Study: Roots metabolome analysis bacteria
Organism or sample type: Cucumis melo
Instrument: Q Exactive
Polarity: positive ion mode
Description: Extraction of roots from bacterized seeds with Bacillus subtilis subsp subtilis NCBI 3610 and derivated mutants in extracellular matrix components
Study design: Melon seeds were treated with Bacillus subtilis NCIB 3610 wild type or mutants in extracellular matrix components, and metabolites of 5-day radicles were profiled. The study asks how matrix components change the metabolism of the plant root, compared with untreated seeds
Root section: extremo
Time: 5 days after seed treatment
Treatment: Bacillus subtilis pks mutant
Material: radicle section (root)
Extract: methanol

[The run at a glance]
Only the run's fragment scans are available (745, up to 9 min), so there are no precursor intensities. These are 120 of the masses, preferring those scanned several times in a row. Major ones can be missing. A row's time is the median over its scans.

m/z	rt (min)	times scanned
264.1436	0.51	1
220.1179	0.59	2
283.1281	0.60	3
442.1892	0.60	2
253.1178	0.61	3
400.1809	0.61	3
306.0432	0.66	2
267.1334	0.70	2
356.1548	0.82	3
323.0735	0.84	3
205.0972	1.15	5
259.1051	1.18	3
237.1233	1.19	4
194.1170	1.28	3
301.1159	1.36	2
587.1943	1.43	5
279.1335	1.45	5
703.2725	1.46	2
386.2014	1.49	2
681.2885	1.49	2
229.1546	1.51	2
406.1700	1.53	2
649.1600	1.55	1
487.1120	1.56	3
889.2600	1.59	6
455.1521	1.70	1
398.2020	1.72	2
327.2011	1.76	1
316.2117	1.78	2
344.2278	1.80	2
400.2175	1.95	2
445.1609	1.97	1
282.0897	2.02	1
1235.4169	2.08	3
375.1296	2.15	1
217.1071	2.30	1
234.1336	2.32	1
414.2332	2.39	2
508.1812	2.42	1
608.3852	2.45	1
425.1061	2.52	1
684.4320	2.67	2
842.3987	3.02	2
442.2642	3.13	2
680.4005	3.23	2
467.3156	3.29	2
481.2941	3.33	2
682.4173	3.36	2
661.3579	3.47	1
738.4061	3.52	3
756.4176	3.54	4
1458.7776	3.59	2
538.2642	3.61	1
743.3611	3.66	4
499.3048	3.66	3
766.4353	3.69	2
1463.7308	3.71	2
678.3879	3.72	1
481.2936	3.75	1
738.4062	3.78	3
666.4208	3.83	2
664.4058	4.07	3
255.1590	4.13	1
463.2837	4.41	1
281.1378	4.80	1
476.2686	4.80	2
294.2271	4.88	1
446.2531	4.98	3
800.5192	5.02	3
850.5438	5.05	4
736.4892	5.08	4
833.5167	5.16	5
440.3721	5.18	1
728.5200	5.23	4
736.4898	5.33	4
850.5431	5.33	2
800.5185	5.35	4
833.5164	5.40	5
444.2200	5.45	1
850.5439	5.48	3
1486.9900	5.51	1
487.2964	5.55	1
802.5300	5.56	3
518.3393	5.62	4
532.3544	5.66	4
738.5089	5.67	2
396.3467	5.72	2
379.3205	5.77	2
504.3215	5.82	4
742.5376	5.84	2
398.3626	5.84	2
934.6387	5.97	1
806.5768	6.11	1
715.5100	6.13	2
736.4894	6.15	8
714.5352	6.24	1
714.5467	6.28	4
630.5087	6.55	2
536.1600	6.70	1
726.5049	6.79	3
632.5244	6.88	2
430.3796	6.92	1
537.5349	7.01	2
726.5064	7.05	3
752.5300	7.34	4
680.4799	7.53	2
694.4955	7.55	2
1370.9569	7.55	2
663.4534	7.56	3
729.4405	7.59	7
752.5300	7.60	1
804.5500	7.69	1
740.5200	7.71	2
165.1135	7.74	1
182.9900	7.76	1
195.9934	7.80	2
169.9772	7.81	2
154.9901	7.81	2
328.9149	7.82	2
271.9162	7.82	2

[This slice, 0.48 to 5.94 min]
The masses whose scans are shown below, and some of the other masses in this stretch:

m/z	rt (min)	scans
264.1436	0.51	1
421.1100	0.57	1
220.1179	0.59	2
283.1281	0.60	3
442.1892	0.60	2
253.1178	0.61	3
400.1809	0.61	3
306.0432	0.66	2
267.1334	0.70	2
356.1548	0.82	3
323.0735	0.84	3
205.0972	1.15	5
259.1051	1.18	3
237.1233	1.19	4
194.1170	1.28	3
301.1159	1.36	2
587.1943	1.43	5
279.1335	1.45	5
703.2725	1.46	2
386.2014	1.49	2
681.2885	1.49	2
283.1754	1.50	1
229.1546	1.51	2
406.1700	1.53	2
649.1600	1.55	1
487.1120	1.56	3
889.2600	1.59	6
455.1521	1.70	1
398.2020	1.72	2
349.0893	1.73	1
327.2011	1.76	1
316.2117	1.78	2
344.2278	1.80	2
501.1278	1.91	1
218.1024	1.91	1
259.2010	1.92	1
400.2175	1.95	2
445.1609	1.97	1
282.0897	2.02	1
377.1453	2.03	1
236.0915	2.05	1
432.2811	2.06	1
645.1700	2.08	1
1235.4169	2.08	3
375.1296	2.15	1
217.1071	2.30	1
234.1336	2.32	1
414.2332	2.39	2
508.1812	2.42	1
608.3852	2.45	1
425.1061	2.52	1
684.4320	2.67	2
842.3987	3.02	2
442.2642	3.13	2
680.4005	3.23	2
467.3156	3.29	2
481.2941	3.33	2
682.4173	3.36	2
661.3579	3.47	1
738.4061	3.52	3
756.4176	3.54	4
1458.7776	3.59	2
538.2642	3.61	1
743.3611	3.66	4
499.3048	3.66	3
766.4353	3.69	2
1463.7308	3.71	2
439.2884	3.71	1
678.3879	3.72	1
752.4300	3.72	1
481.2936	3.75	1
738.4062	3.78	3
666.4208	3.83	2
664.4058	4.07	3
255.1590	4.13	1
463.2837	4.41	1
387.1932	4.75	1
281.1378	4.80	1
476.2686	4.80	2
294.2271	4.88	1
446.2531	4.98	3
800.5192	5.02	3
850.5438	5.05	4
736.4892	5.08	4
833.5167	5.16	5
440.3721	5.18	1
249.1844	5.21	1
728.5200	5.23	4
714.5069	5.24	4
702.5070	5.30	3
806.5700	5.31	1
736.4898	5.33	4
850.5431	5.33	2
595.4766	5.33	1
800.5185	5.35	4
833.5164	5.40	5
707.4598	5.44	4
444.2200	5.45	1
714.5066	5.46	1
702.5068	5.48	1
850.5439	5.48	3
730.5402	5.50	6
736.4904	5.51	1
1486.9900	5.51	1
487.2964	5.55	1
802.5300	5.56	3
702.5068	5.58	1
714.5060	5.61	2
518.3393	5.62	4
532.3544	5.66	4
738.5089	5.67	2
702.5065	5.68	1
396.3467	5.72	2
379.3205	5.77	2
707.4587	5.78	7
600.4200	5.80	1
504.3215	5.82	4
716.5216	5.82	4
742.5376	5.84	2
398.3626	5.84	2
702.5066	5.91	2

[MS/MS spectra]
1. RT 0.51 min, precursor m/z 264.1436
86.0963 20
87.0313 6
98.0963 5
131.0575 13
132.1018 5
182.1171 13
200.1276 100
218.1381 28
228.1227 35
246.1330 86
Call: Level 3: related to the [M+H]+ ion of a known compound, CC(C)CC(NC(C=O)C(O)C(O)C(O)CO)C(=O)O, with -CH2O (-30.0106 Da). So [M+H]+ of C11H21NO6. The scaffold is a hypothesis.
Peaks:
  m/z 246.1330 C11H20NO5+
  m/z 228.1227 C11H18NO4+
  m/z 218.1381 C10H20NO4+
  m/z 200.1276 C10H18NO3+
  m/z 182.1171 C10H16NO2+
  m/z 132.1018 C6H14NO2+
  m/z 98.0963 C6H12N+
  m/z 86.0963 C5H12N+

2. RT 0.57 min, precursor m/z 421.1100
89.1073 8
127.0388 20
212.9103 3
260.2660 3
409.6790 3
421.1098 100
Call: C15H26KO11+; most likely C15H26O11 as [M+K]+. No structure assigned. This ion alone may not settle the call. Confidence 0.88.
Peaks:
  m/z 421.1098 C15H26KO11+ precursor
  m/z 127.0388 C6H7O3+

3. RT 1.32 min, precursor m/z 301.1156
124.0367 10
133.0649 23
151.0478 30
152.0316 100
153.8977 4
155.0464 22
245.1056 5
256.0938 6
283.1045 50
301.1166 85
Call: C14H18N2NaO4+; most likely C14H18N2O4 as [M+Na]+. No structure assigned. Confidence 0.95. Likely class: Carboxylic acids and derivatives.
Peaks:
  m/z 301.1166 C14H18N2NaO4+ precursor
  m/z 283.1045 C14H16N2NaO3+
  m/z 256.0938 C13H15NNaO3+
  m/z 155.0464 C9H8NaO+
  m/z 152.0316 C5H7NNaO3+
  m/z 151.0478 C5H8N2NaO2+
  m/z 133.0649 C9H9O+
  m/z 124.0367 C4H7NNaO2+
Candidates for C14H18N2O4 [M+Na]+, with the chance of each:
  0.09 NC(=O)CCC(NCC=Cc1ccc(O)cc1)C(=O)O (in silico)
  0.04 NC(CCC(=O)NC1c2ccccc2CC1O)C(=O)O (in silico)
  0.87 not listed

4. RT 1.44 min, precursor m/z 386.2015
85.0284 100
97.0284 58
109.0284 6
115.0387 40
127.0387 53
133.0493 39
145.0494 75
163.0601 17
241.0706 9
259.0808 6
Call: C15H32NO10+; most likely C15H28O10 as [M+NH4]+. No structure assigned. Confidence 1.00.
Peaks:
  m/z 163.0601 C6H11O5+
  m/z 145.0494 C6H9O4+
  m/z 133.0493 C5H9O4+
  m/z 127.0387 C6H7O3+
  m/z 115.0387 C5H7O3+
  m/z 109.0284 C6H5O2+
  m/z 97.0284 C5H5O2+
  m/z 85.0284 C4H5O2+
Candidates for C15H28O10 [M+NH4]+, with the chance of each:
  0.07 CCCCOC1OC(COC2OCC(O)C(O)C2O)C(O)C(O)C1O (in silico)
  0.05 CCC(C)OC1OC(COC2OCC(O)C(O)C2O)C(O)C(O)C1O (in silico)
  0.04 CC(C)COC1OC(COC2OCC(O)C(O)C2O)C(O)C(O)C1O (in silico)
  0.84 not listed

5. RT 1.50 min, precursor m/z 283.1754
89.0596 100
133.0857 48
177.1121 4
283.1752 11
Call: [M+H]+ of C12H26O7, probably Hexaethylene glycol, OCCOCCOCCOCCOCCOCCO. Confidence 0.83. Likely class: Organooxygen compounds.
Peaks:
  m/z 283.1752 C12H27O7+ precursor
  m/z 133.0857 C6H13O3+
  m/z 89.0596 C4H9O2+
Candidates for C12H26O7 [M+H]+, with the chance of each:
  0.83 Hexaethylene glycol, OCCOCCOCCOCCOCCOCCO
  0.17 not listed

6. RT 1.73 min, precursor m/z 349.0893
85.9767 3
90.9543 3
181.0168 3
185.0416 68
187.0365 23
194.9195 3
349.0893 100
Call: C15H18NaO8+; most likely C15H18O8 as [M+Na]+. No structure assigned. Confidence 0.95.
Peaks:
  m/z 349.0893 C15H18NaO8+ precursor
  m/z 187.0365 C9H8NaO3+
  m/z 185.0416 C6H10NaO5+
Candidates for C15H18O8 [M+Na]+, with the chance of each:
  0.29 O=C(O)C=Cc1ccccc1OC1OC(CO)C(O)C(O)C1O
  0.07 O=C(C=C(O)c1ccccc1)OC1OC(CO)C(O)C(O)C1O
  0.06 O=C(O)C=Cc1ccc(OC2OC(CO)C(O)C(O)C2O)cc1
  0.04 O=C(C=Cc1ccccc1O)OC1OC(CO)C(O)C(O)C1O
  0.54 not listed

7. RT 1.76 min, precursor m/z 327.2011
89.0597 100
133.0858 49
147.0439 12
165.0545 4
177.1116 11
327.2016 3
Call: C14H30O8, seen as [M+H]+; assigned to heptaethylene glycol, OCCOCCOCCOCCOCCOCCOCCO. Confidence 0.96. Likely class: Organooxygen compounds.
Peaks:
  m/z 327.2016 C14H31O8+ precursor
  m/z 177.1116 C8H17O4+
  m/z 165.0545 C9H9O3+
  m/z 147.0439 C9H7O2+
  m/z 133.0858 C6H13O3+
  m/z 89.0597 C4H9O2+
Candidates for C14H30O8 [M+H]+, with the chance of each:
  0.96 heptaethylene glycol, OCCOCCOCCOCCOCCOCCOCCO
  0.04 not listed

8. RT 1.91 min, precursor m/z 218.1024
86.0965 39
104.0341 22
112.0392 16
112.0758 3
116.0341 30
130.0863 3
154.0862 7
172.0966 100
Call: C9H16NO5+; most likely C9H15NO5 as [M+H]+. No structure assigned. Confidence 1.00. Likely class: Carboxylic acids and derivatives.
Peaks:
  m/z 172.0966 C8H14NO3+
  m/z 154.0862 C8H12NO2+
  m/z 116.0341 C4H6NO3+
  m/z 112.0392 C5H6NO2+
  m/z 104.0341 C3H6NO3+
  m/z 86.0965 C5H12N+
Candidates for C9H15NO5 [M+H]+, with the chance of each:
  0.20 2-[(2-carboxyacetyl)amino]-4-methylpentanoic acid, CC(C)CC(NC(=O)CC(=O)O)C(=O)O (in silico)
  0.80 not listed

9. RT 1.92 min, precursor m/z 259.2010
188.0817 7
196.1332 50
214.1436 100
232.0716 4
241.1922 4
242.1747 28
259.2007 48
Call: Composition C13H27N2O3+; not identified further. Confidence 0.99.
Peaks:
  m/z 259.2007 C13H27N2O3+ precursor
  m/z 242.1747 C13H24NO3+
  m/z 214.1436 C11H20NO3+
  m/z 196.1332 C11H18NO2+

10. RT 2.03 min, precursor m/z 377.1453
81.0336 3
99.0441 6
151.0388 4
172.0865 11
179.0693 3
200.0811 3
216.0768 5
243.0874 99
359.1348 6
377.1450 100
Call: C17H20N4O6, seen as [M+H]+. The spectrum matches Riboflavin, Cc1cc2nc3c(=O)[nH]c(=O)nc-3n(CC(O)C(O)C(O)CO)c2cc1C (MSI level 2). Compound class: Organoheterocyclic compounds / Pteridines and derivatives.
Peaks:
  m/z 377.1450 C17H21N4O6+ precursor
  m/z 359.1348 C17H19N4O5+
  m/z 243.0874 C12H11N4O2+
  m/z 216.0768 C11H10N3O2+
  m/z 200.0811 C11H10N3O+
  m/z 172.0865 C10H10N3+
  m/z 99.0441 C5H7O2+
  m/z 81.0336 C5H5O+

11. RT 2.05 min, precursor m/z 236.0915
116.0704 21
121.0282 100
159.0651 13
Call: C12H14NO4+; most likely C12H13NO4 as [M+H]+. No structure assigned. Confidence 0.98.
Peaks:
  m/z 159.0651 C7H11O4+
  m/z 121.0282 C7H5O2+
  m/z 116.0704 C5H10NO2+

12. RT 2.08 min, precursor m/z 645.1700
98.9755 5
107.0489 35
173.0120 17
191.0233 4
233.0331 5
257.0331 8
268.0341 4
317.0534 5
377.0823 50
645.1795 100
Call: By mass alone: 107.0489 C7H7O+. Candidate ion formulas, none certain: C24H39O16P2+, score 0.45.

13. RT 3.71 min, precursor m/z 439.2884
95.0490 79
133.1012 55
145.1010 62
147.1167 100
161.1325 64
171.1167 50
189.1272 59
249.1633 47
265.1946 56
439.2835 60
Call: By mass alone: 171.1167 C13H15+, 161.1325 C12H17+, 147.1167 C11H15+, 145.1010 C11H13+, 133.1012 C10H13+, 95.0490 C6H7O+.

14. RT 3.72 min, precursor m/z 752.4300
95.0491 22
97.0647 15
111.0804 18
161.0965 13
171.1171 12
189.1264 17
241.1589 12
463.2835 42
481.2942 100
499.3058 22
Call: By mass alone: 171.1171 C13H15+, 111.0804 C7H11O+, 97.0647 C6H9O+, 95.0491 C6H7O+.

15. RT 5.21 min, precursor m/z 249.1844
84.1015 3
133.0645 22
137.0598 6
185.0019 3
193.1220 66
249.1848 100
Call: Tentatively 3',5'-Bis(tert-butyl)-4'-hydroxyacetophenone, CC(=O)c1cc(C(C)(C)C)c(O)c(C(C)(C)C)c1 (C16H24O2, [M+H]+). Confidence 0.59.
Peaks:
  m/z 249.1848 C16H25O2+ precursor
  m/z 193.1220 C12H17O2+
  m/z 137.0598 C8H9O2+
  m/z 133.0645 C9H9O+
Candidates for C16H24O2 [M+H]+, with the chance of each:
  0.59 3',5'-Bis(tert-butyl)-4'-hydroxyacetophenone, CC(=O)c1cc(C(C)(C)C)c(O)c(C(C)(C)C)c1
  0.05 2,5-bis(3-methylbutyl)cyclohexa-2,5-diene-1,4-dione, CC(C)CCC1=CC(=O)C(CCC(C)C)=CC1=O
  0.03 1-(3,5-dibutyl-4-hydroxyphenyl)ethanone, CCCCc1cc(C(C)=O)cc(CCCC)c1O
  0.33 not listed

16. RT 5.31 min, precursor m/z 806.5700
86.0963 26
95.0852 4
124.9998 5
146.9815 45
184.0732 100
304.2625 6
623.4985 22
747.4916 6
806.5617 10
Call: Ion formula probably C44H82NNaO8P+. Confidence 0.60. Likely class: Glycerophospholipids.
Peaks:
  m/z 806.5617 C44H82NNaO8P+ precursor
  m/z 747.4916 C41H73NaO8P+
  m/z 304.2625 C20H34NO+
  m/z 146.9815 C2H5NaO4P+
  m/z 86.0963 C5H12N+

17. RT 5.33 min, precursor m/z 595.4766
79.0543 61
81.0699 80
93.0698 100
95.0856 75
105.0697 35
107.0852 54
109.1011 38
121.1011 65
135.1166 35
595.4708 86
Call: By mass alone: 135.1166 C10H15+, 121.1011 C9H13+, 109.1011 C8H13+, 107.0852 C8H11+, 105.0697 C8H9+, 95.0856 C7H11+, 93.0698 C7H9+, 81.0699 C6H9+, 79.0543 C6H7+. Candidate ion formulas, none certain: C32H67O9+, score 0.35.

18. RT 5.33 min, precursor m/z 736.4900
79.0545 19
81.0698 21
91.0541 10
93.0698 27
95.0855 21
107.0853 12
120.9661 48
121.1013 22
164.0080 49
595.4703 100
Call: C39H72NNaO8P+; most likely C39H72NO8P as [M+Na]+. No structure assigned. Confidence 0.92. Likely class: Glycerophospholipids.
Peaks:
  m/z 164.0080 C2H8NNaO4P+
  m/z 121.1013 C9H13+
  m/z 107.0853 C8H11+
  m/z 95.0855 C7H11+
  m/z 93.0698 C7H9+
  m/z 91.0541 C7H7+
  m/z 81.0698 C6H9+
  m/z 79.0545 C6H7+

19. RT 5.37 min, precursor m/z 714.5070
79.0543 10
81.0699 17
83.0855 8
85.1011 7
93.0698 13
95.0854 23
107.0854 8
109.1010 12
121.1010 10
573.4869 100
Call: Level 3: PE 34:3 | C39H72NO8P | [M+H]+.
Peaks:
  m/z 573.4869 C37H65O4+
  m/z 121.1010 C9H13+
  m/z 109.1010 C8H13+
  m/z 107.0854 C8H11+
  m/z 95.0854 C7H11+
  m/z 93.0698 C7H9+
  m/z 85.1011 C6H13+
  m/z 83.0855 C6H11+
  m/z 81.0699 C6H9+
  m/z 79.0543 C6H7+

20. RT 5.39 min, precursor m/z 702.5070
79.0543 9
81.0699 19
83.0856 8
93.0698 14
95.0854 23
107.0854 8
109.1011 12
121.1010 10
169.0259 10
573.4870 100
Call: Composition C38H73NO8P+; not identified further. Confidence 0.99. Likely class: Glycerophospholipids.
Peaks:
  m/z 573.4870 C37H65O4+
  m/z 169.0259 C4H10O5P+
  m/z 121.1010 C9H13+
  m/z 109.1011 C8H13+
  m/z 107.0854 C8H11+
  m/z 95.0854 C7H11+
  m/z 93.0698 C7H9+
  m/z 83.0856 C6H11+
  m/z 81.0699 C6H9+
  m/z 79.0543 C6H7+

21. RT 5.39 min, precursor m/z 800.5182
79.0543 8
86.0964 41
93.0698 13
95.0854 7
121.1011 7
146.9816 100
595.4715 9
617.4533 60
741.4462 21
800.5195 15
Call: C44H76NNaO8P+; most likely C44H76NO8P as [M+Na]+. No structure assigned. Confidence 0.95. Likely class: Glycerophospholipids.
Peaks:
  m/z 800.5195 C44H76NNaO8P+ precursor
  m/z 741.4462 C41H67NaO8P+
  m/z 146.9816 C2H5NaO4P+
  m/z 121.1011 C9H13+
  m/z 95.0854 C7H11+
  m/z 93.0698 C7H9+
  m/z 86.0964 C5H12N+
  m/z 79.0543 C6H7+

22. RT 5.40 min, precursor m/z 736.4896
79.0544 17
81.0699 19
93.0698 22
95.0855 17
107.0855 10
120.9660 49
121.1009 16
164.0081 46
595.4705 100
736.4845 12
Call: C39H72NNaO8P+; most likely C39H72NO8P as [M+Na]+. No structure assigned. Confidence 0.91. Likely class: Glycerophospholipids.
Peaks:
  m/z 736.4845 C39H72NNaO8P+ precursor
  m/z 164.0081 C2H8NNaO4P+
  m/z 121.1009 C9H13+
  m/z 107.0855 C8H11+
  m/z 95.0855 C7H11+
  m/z 93.0698 C7H9+
  m/z 81.0699 C6H9+
  m/z 79.0544 C6H7+

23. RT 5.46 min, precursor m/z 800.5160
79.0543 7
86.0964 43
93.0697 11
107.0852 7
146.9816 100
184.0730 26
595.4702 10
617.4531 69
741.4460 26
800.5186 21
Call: C44H76NNaO8P+; most likely C44H76NO8P as [M+Na]+. No structure assigned. Confidence 0.95. Likely class: Glycerophospholipids.
Peaks:
  m/z 800.5186 C44H76NNaO8P+ precursor
  m/z 741.4460 C41H67NaO8P+
  m/z 146.9816 C2H5NaO4P+
  m/z 107.0852 C8H11+
  m/z 93.0697 C7H9+
  m/z 86.0964 C5H12N+
  m/z 79.0543 C6H7+

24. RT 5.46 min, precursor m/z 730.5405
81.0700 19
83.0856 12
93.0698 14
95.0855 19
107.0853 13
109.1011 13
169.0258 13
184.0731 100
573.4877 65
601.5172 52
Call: Fragments are those of a phosphatidylcholine. Mass fits PC 32:2, C40H76NO8P, as [M+H]+.
Peaks:
  m/z 601.5172 C39H69O4+
  m/z 573.4877 C37H65O4+
  m/z 184.0731 C5H15NO4P+
  m/z 169.0258 C4H10O5P+
  m/z 109.1011 C8H13+
  m/z 107.0853 C8H11+
  m/z 95.0855 C7H11+
  m/z 93.0698 C7H9+
  m/z 83.0856 C6H11+
  m/z 81.0700 C6H9+

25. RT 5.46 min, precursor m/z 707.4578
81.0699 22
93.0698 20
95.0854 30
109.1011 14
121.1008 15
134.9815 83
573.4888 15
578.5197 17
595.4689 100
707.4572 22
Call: C38H69NaO8P+; most likely C38H69O8P as [M+Na]+. No structure assigned. Confidence 0.93. Likely class: Glycerophospholipids.
Peaks:
  m/z 707.4572 C38H69NaO8P+ precursor
  m/z 573.4888 C37H65O4+
  m/z 134.9815 CH5NaO4P+
  m/z 121.1008 C9H13+
  m/z 109.1011 C8H13+
  m/z 95.0854 C7H11+
  m/z 93.0698 C7H9+
  m/z 81.0699 C6H9+

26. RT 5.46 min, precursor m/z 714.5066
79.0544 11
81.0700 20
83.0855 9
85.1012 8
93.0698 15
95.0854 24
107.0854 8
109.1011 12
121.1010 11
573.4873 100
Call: Lipid: PE 34:3 (C39H72NO8P, [M+H]+).
Peaks:
  m/z 573.4873 C37H65O4+
  m/z 121.1010 C9H13+
  m/z 109.1011 C8H13+
  m/z 107.0854 C8H11+
  m/z 95.0854 C7H11+
  m/z 93.0698 C7H9+
  m/z 85.1012 C6H13+
  m/z 83.0855 C6H11+
  m/z 81.0700 C6H9+
  m/z 79.0544 C6H7+

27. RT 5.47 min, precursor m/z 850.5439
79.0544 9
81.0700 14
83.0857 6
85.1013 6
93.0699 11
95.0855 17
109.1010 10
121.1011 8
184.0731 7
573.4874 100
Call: Level 3: PI 34:3 | C43H77O13P | [M+NH4]+.
Peaks:
  m/z 573.4874 C37H65O4+
  m/z 121.1011 C9H13+
  m/z 109.1010 C8H13+
  m/z 95.0855 C7H11+
  m/z 93.0699 C7H9+
  m/z 85.1013 C6H13+
  m/z 83.0857 C6H11+
  m/z 81.0700 C6H9+
  m/z 79.0544 C6H7+

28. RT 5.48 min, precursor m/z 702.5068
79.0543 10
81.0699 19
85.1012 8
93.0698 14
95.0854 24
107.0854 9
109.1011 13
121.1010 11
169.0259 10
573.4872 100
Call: Composition C38H73NO8P+; not identified further. Confidence 0.99. Likely class: Glycerophospholipids.
Peaks:
  m/z 573.4872 C37H65O4+
  m/z 169.0259 C4H10O5P+
  m/z 121.1010 C9H13+
  m/z 109.1011 C8H13+
  m/z 107.0854 C8H11+
  m/z 95.0854 C7H11+
  m/z 93.0698 C7H9+
  m/z 85.1012 C6H13+
  m/z 81.0699 C6H9+
  m/z 79.0543 C6H7+

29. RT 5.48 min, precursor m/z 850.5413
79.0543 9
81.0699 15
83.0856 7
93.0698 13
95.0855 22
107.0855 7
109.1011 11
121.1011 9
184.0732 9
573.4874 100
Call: Fragments are those of a phosphatidylinositol. Mass fits PI 34:3, C43H77O13P, as [M+NH4]+. Sum composition; the individual chains are not resolved.
Peaks:
  m/z 573.4874 C37H65O4+
  m/z 121.1011 C9H13+
  m/z 109.1011 C8H13+
  m/z 107.0855 C8H11+
  m/z 95.0855 C7H11+
  m/z 93.0698 C7H9+
  m/z 83.0856 C6H11+
  m/z 81.0699 C6H9+
  m/z 79.0543 C6H7+

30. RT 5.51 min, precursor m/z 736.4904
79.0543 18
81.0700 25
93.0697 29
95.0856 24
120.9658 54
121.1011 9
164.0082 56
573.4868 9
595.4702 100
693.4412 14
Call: Composition C39H72NNaO8P+; not identified further. Confidence 0.92. Likely class: Glycerophospholipids.
Peaks:
  m/z 164.0082 C2H8NNaO4P+
  m/z 121.1011 C9H13+
  m/z 95.0856 C7H11+
  m/z 93.0697 C7H9+
  m/z 81.0700 C6H9+
  m/z 79.0543 C6H7+

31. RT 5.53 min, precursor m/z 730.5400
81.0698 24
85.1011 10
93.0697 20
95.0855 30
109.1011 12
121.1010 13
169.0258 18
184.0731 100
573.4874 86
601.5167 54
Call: PC 32:2, C40H76NO8P, [M+H]+; phosphatidylcholine by its class-specific fragments.
Peaks:
  m/z 601.5167 C39H69O4+
  m/z 573.4874 C37H65O4+
  m/z 184.0731 C5H15NO4P+
  m/z 169.0258 C4H10O5P+
  m/z 121.1010 C9H13+
  m/z 109.1011 C8H13+
  m/z 95.0855 C7H11+
  m/z 93.0697 C7H9+
  m/z 85.1011 C6H13+
  m/z 81.0698 C6H9+

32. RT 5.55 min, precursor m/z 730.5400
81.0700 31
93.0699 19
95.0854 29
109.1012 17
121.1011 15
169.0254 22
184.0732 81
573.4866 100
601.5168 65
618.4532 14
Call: Lipid: PC 32:2 (C40H76NO8P, [M+H]+).
Peaks:
  m/z 601.5168 C39H69O4+
  m/z 573.4866 C37H65O4+
  m/z 184.0732 C5H15NO4P+
  m/z 169.0254 C4H10O5P+
  m/z 121.1011 C9H13+
  m/z 109.1012 C8H13+
  m/z 95.0854 C7H11+
  m/z 93.0699 C7H9+
  m/z 81.0700 C6H9+

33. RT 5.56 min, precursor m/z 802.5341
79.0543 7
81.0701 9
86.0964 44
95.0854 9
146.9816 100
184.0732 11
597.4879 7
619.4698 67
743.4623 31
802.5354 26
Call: Lipid PC 36:5 (C44H78NO8P, [M+Na]+); chains and positions are not fixed. Confidence 0.94.
Peaks:
  m/z 802.5354 C44H78NNaO8P+ precursor
  m/z 743.4623 C41H69NaO8P+
  m/z 597.4879 C39H65O4+
  m/z 146.9816 C2H5NaO4P+
  m/z 95.0854 C7H11+
  m/z 86.0964 C5H12N+
  m/z 81.0701 C6H9+
  m/z 79.0543 C6H7+

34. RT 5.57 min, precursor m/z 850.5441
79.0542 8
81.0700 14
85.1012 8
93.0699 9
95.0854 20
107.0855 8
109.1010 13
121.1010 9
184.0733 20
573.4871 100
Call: Level 3: PI 34:3 | C43H77O13P | [M+NH4]+.
Peaks:
  m/z 573.4871 C37H65O4+
  m/z 121.1010 C9H13+
  m/z 109.1010 C8H13+
  m/z 107.0855 C8H11+
  m/z 95.0854 C7H11+
  m/z 93.0699 C7H9+
  m/z 85.1012 C6H13+
  m/z 81.0700 C6H9+
  m/z 79.0542 C6H7+

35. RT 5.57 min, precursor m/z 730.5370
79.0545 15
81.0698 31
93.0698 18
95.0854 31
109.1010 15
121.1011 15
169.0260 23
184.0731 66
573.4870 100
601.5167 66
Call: Composition C40H77NO8P+; not identified further. Confidence 0.95. Likely class: Glycerophospholipids.
Peaks:
  m/z 601.5167 C39H69O4+
  m/z 573.4870 C37H65O4+
  m/z 184.0731 C5H15NO4P+
  m/z 169.0260 C4H10O5P+
  m/z 121.1011 C9H13+
  m/z 109.1010 C8H13+
  m/z 95.0854 C7H11+
  m/z 93.0698 C7H9+
  m/z 81.0698 C6H9+
  m/z 79.0545 C6H7+

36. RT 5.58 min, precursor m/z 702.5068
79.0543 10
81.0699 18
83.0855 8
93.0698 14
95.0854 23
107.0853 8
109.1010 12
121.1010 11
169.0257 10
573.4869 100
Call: Composition C38H73NO8P+; not identified further. Confidence 0.99. Likely class: Glycerophospholipids.
Peaks:
  m/z 573.4869 C37H65O4+
  m/z 169.0257 C4H10O5P+
  m/z 121.1010 C9H13+
  m/z 109.1010 C8H13+
  m/z 107.0853 C8H11+
  m/z 95.0854 C7H11+
  m/z 93.0698 C7H9+
  m/z 83.0855 C6H11+
  m/z 81.0699 C6H9+
  m/z 79.0543 C6H7+

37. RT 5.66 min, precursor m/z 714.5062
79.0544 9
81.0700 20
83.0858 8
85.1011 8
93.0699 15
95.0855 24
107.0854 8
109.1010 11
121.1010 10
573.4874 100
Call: phosphatidylethanolamine; PE 34:3; C39H72NO8P; [M+H]+.
Peaks:
  m/z 573.4874 C37H65O4+
  m/z 121.1010 C9H13+
  m/z 109.1010 C8H13+
  m/z 107.0854 C8H11+
  m/z 95.0855 C7H11+
  m/z 93.0699 C7H9+
  m/z 85.1011 C6H13+
  m/z 83.0858 C6H11+
  m/z 81.0700 C6H9+
  m/z 79.0544 C6H7+

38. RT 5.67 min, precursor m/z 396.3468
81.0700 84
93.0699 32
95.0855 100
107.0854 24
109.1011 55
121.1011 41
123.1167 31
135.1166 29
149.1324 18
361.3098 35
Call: Composition C24H46NO3+; not identified further. Confidence 1.00.
Peaks:
  m/z 361.3098 C24H41O2+
  m/z 149.1324 C11H17+
  m/z 135.1166 C10H15+
  m/z 123.1167 C9H15+
  m/z 121.1011 C9H13+
  m/z 109.1011 C8H13+
  m/z 107.0854 C8H11+
  m/z 95.0855 C7H11+
  m/z 93.0699 C7H9+
  m/z 81.0700 C6H9+

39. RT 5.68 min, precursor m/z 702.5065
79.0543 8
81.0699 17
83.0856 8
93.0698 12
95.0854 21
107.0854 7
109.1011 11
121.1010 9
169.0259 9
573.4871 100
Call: Composition C38H73NO8P+; not identified further. Confidence 0.99. Likely class: Glycerophospholipids.
Peaks:
  m/z 573.4871 C37H65O4+
  m/z 169.0259 C4H10O5P+
  m/z 121.1010 C9H13+
  m/z 109.1011 C8H13+
  m/z 107.0854 C8H11+
  m/z 95.0854 C7H11+
  m/z 93.0698 C7H9+
  m/z 83.0856 C6H11+
  m/z 81.0699 C6H9+
  m/z 79.0543 C6H7+

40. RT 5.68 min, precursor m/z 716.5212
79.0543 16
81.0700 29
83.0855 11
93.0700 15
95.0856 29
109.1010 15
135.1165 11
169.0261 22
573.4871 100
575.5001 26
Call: Composition C39H75NO8P+; not identified further. Confidence 1.00. Likely class: Glycerophospholipids.
Peaks:
  m/z 573.4871 C37H65O4+
  m/z 169.0261 C4H10O5P+
  m/z 135.1165 C10H15+
  m/z 109.1010 C8H13+
  m/z 95.0856 C7H11+
  m/z 93.0700 C7H9+
  m/z 83.0855 C6H11+
  m/z 81.0700 C6H9+
  m/z 79.0543 C6H7+

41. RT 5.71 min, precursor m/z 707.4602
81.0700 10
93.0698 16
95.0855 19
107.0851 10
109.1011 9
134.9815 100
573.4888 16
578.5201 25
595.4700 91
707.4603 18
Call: C38H69NaO8P+; most likely C38H69O8P as [M+Na]+. No structure assigned. Confidence 0.94. Likely class: Glycerophospholipids.
Peaks:
  m/z 707.4603 C38H69NaO8P+ precursor
  m/z 573.4888 C37H65O4+
  m/z 134.9815 CH5NaO4P+
  m/z 109.1011 C8H13+
  m/z 107.0851 C8H11+
  m/z 95.0855 C7H11+
  m/z 93.0698 C7H9+
  m/z 81.0700 C6H9+

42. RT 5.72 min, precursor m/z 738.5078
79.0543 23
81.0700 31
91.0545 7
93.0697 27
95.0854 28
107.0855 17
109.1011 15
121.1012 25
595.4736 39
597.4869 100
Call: phosphatidylethanolamine; PE 36:5; C41H72NO8P; [M+H]+.
Peaks:
  m/z 597.4869 C39H65O4+
  m/z 595.4736 C39H63O4+
  m/z 121.1012 C9H13+
  m/z 109.1011 C8H13+
  m/z 107.0855 C8H11+
  m/z 95.0854 C7H11+
  m/z 93.0697 C7H9+
  m/z 91.0545 C7H7+
  m/z 81.0700 C6H9+
  m/z 79.0543 C6H7+

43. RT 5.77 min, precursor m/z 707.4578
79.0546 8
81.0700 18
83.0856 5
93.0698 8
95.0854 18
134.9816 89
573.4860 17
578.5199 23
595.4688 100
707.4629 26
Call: C38H69NaO8P+; most likely C38H69O8P as [M+Na]+. No structure assigned. Confidence 0.94. Likely class: Glycerophospholipids.
Peaks:
  m/z 707.4629 C38H69NaO8P+ precursor
  m/z 134.9816 CH5NaO4P+
  m/z 95.0854 C7H11+
  m/z 93.0698 C7H9+
  m/z 83.0856 C6H11+
  m/z 81.0700 C6H9+
  m/z 79.0546 C6H7+

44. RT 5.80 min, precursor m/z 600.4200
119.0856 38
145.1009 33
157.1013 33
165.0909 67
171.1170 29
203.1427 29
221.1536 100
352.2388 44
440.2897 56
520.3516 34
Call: By mass alone: 171.1170 C13H15+, 157.1013 C12H13+, 145.1009 C11H13+, 119.0856 C9H11+.

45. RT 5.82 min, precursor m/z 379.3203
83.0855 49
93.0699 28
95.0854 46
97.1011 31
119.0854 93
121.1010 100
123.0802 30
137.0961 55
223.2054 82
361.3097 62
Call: Composition C24H43O3+; not identified further. Confidence 0.97.
Peaks:
  m/z 361.3097 C24H41O2+
  m/z 223.2054 C15H27O+
  m/z 137.0961 C9H13O+
  m/z 123.0802 C8H11O+
  m/z 121.1010 C9H13+
  m/z 119.0854 C9H11+
  m/z 97.1011 C7H13+
  m/z 95.0854 C7H11+
  m/z 93.0699 C7H9+
  m/z 83.0855 C6H11+

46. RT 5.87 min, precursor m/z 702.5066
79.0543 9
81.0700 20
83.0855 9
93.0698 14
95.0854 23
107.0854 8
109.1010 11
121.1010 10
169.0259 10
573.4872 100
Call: Composition C38H73NO8P+; not identified further. Confidence 0.99. Likely class: Glycerophospholipids.
Peaks:
  m/z 573.4872 C37H65O4+
  m/z 169.0259 C4H10O5P+
  m/z 121.1010 C9H13+
  m/z 109.1010 C8H13+
  m/z 107.0854 C8H11+
  m/z 95.0854 C7H11+
  m/z 93.0698 C7H9+
  m/z 83.0855 C6H11+
  m/z 81.0700 C6H9+
  m/z 79.0543 C6H7+

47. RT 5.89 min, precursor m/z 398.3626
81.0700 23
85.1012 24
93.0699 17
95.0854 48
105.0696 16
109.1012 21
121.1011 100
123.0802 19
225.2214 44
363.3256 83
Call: C24H48NO3+; most likely C24H44O3 as [M+NH4]+. No structure assigned. Confidence 0.99.
Peaks:
  m/z 363.3256 C24H43O2+
  m/z 225.2214 C15H29O+
  m/z 123.0802 C8H11O+
  m/z 121.1011 C9H13+
  m/z 109.1012 C8H13+
  m/z 105.0696 C8H9+
  m/z 95.0854 C7H11+
  m/z 93.0699 C7H9+
  m/z 85.1012 C6H13+
  m/z 81.0700 C6H9+

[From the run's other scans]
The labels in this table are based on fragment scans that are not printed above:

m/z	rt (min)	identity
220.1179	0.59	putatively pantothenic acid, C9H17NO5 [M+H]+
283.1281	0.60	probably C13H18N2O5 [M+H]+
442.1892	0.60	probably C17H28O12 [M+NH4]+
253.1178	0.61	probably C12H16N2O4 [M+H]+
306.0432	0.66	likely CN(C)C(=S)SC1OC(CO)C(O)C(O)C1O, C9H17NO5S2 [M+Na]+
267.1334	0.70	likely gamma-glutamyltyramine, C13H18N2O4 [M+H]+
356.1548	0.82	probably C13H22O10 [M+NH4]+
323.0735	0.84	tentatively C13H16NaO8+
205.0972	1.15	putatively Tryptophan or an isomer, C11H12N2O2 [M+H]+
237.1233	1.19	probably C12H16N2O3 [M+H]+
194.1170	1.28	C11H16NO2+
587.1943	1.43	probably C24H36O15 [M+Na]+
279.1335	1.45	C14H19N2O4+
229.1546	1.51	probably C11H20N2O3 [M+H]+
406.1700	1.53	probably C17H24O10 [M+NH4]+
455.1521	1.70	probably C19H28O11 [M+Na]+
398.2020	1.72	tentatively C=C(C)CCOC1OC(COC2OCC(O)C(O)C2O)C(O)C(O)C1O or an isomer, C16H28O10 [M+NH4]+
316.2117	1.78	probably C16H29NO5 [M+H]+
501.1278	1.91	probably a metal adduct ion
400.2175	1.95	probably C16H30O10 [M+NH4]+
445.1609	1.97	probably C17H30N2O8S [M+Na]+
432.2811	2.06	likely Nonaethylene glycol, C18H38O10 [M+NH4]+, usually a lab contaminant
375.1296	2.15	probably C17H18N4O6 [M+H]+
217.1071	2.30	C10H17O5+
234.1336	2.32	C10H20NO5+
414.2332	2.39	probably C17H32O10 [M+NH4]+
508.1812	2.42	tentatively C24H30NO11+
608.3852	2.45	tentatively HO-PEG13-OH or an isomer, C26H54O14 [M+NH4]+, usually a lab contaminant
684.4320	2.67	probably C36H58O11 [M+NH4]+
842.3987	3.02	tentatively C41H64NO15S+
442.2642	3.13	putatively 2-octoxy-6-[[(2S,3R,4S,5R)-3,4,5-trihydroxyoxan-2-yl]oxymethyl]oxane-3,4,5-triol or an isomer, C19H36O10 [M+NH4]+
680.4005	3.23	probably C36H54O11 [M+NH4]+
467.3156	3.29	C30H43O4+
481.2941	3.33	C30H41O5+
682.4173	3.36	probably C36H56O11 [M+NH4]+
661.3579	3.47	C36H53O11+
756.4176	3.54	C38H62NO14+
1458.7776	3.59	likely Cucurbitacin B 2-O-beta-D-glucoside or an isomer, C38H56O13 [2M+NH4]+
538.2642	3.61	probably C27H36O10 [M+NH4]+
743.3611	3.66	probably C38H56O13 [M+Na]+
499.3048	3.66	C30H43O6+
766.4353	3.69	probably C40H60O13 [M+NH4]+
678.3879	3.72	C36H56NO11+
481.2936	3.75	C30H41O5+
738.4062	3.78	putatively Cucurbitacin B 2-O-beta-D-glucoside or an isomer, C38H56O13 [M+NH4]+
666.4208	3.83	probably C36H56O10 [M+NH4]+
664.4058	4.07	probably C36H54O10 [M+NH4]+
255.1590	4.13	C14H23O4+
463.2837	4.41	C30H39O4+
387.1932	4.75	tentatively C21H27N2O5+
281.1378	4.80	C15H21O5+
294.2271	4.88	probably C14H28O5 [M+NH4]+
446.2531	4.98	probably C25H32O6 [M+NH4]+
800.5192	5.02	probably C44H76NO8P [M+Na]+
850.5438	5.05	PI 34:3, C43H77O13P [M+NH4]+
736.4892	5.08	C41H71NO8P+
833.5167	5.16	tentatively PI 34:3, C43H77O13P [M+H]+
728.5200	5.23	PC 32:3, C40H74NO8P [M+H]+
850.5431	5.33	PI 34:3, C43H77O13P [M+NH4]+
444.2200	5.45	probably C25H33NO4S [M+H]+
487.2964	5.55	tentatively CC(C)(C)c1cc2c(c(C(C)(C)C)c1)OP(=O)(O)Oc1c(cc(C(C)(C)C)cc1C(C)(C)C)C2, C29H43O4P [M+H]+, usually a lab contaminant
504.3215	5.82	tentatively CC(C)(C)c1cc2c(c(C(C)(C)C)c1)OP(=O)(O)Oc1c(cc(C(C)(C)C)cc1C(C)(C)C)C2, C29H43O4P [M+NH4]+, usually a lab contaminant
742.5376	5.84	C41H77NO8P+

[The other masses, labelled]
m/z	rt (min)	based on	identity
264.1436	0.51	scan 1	probably C11H21NO6 [M+H]+
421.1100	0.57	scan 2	probably C15H26O11 [M+K]+
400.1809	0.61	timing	probably [M+NH4]+ of the molecule that gives 421.1100 (C15H26O11)
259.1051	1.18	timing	probably [M+Na]+ of the molecule that gives 237.1233 (C12H16N2O3)
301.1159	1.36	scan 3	probably C14H18N2O4 [M+Na]+
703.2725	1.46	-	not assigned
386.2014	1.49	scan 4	probably C15H28O10 [M+NH4]+
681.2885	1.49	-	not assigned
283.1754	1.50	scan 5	likely Hexaethylene glycol, C12H26O7 [M+H]+, usually a lab contaminant
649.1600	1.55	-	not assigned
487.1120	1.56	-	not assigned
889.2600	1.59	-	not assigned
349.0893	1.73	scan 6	probably C15H18O8 [M+Na]+
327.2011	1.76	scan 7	heptaethylene glycol, C14H30O8 [M+H]+, usually a lab contaminant
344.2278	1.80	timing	probably [M+NH4]+ of the molecule that gives 327.2011 (heptaethylene glycol), usually a lab contaminant
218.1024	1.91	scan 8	probably C9H15NO5 [M+H]+
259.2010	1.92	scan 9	C13H27N2O3+
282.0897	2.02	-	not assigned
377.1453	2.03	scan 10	putatively Riboflavin, C17H20N4O6 [M+H]+
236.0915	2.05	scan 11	probably C12H13NO4 [M+H]+
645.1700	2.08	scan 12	not assigned
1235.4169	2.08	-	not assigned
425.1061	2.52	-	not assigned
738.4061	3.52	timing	probably [M+NH4]+ of the molecule that gives 1458.7776 (likely Cucurbitacin B 2-O-beta-D-glucoside or an isomer)
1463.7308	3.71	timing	probably [2M+Na]+ of the molecule that gives 738.4062 (putatively Cucurbitacin B 2-O-beta-D-glucoside or an isomer)
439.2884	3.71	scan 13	not assigned
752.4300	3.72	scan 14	not assigned
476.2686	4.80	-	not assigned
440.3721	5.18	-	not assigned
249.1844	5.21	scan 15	tentatively 3',5'-Bis(tert-butyl)-4'-hydroxyacetophenone, C16H24O2 [M+H]+, usually a lab contaminant
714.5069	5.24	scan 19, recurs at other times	PE 34:3, C39H72NO8P [M+H]+ (perhaps background, or a peak's tail)
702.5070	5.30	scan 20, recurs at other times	C38H73NO8P+ (perhaps background, or a peak's tail)
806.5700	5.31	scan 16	tentatively C44H82NNaO8P+
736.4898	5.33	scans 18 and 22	probably C39H72NO8P [M+Na]+
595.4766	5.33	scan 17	not assigned
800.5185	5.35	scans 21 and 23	probably C44H76NO8P [M+Na]+
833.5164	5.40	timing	probably [M+H]+ of the molecule that gives 850.5431 (PI 34:3)
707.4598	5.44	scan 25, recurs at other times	probably C38H69O8P [M+Na]+ (perhaps background, or a peak's tail)
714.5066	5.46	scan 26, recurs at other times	PE 34:3, C39H72NO8P [M+H]+ (perhaps background, or a peak's tail)
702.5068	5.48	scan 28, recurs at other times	C38H73NO8P+ (perhaps background, or a peak's tail)
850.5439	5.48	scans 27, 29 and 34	PI 34:3, C43H77O13P [M+NH4]+
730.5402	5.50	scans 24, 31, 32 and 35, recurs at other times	PC 32:2, C40H76NO8P [M+H]+ (perhaps background, or a peak's tail)
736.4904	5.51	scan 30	C39H72NNaO8P+
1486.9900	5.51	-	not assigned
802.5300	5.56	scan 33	PC 36:5, C44H78NO8P [M+Na]+
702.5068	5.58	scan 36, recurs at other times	C38H73NO8P+ (perhaps background, or a peak's tail)
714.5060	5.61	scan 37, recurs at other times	PE 34:3, C39H72NO8P [M+H]+ (perhaps background, or a peak's tail)
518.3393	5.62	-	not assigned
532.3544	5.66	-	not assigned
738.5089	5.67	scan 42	PE 36:5, C41H72NO8P [M+H]+
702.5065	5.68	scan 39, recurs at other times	C38H73NO8P+ (perhaps background, or a peak's tail)
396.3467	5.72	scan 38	C24H46NO3+
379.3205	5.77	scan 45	C24H43O3+
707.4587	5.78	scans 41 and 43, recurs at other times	probably C38H69O8P [M+Na]+ (perhaps background, or a peak's tail)
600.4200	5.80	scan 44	not assigned
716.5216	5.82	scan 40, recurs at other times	C39H75NO8P+ (perhaps background, or a peak's tail)
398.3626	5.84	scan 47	probably C24H44O3 [M+NH4]+
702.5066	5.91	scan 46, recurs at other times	C38H73NO8P+ (perhaps background, or a peak's tail)

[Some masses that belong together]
- At 0.57 min, 2 masses probably come from one molecule, C15H26O11: 421.1100 [M+K]+ and 400.1809 [M+NH4]+.
- At 1.19 min, 2 masses probably come from one molecule, C12H16N2O3: 237.1233 [M+H]+ and 259.1051 [M+Na]+.
- At 1.76 min, 2 masses probably come from one molecule, heptaethylene glycol (C14H30O8), usually a lab contaminant: 327.2011 [M+H]+ and 344.2278 [M+NH4]+.
- At 3.59 min, 2 masses probably come from one molecule, likely Cucurbitacin B 2-O-beta-D-glucoside or an isomer (C38H56O13): 1458.7776 [2M+NH4]+ and 738.4061 [M+NH4]+.
- At 3.78 min, 2 masses probably come from one molecule, putatively Cucurbitacin B 2-O-beta-D-glucoside or an isomer (C38H56O13): 738.4062 [M+NH4]+ and 1463.7308 [2M+Na]+.
- At 5.33 min, 2 masses probably come from one molecule, PI 34:3 (C43H77O13P): 850.5431 [M+NH4]+ and 833.5164 [M+H]+.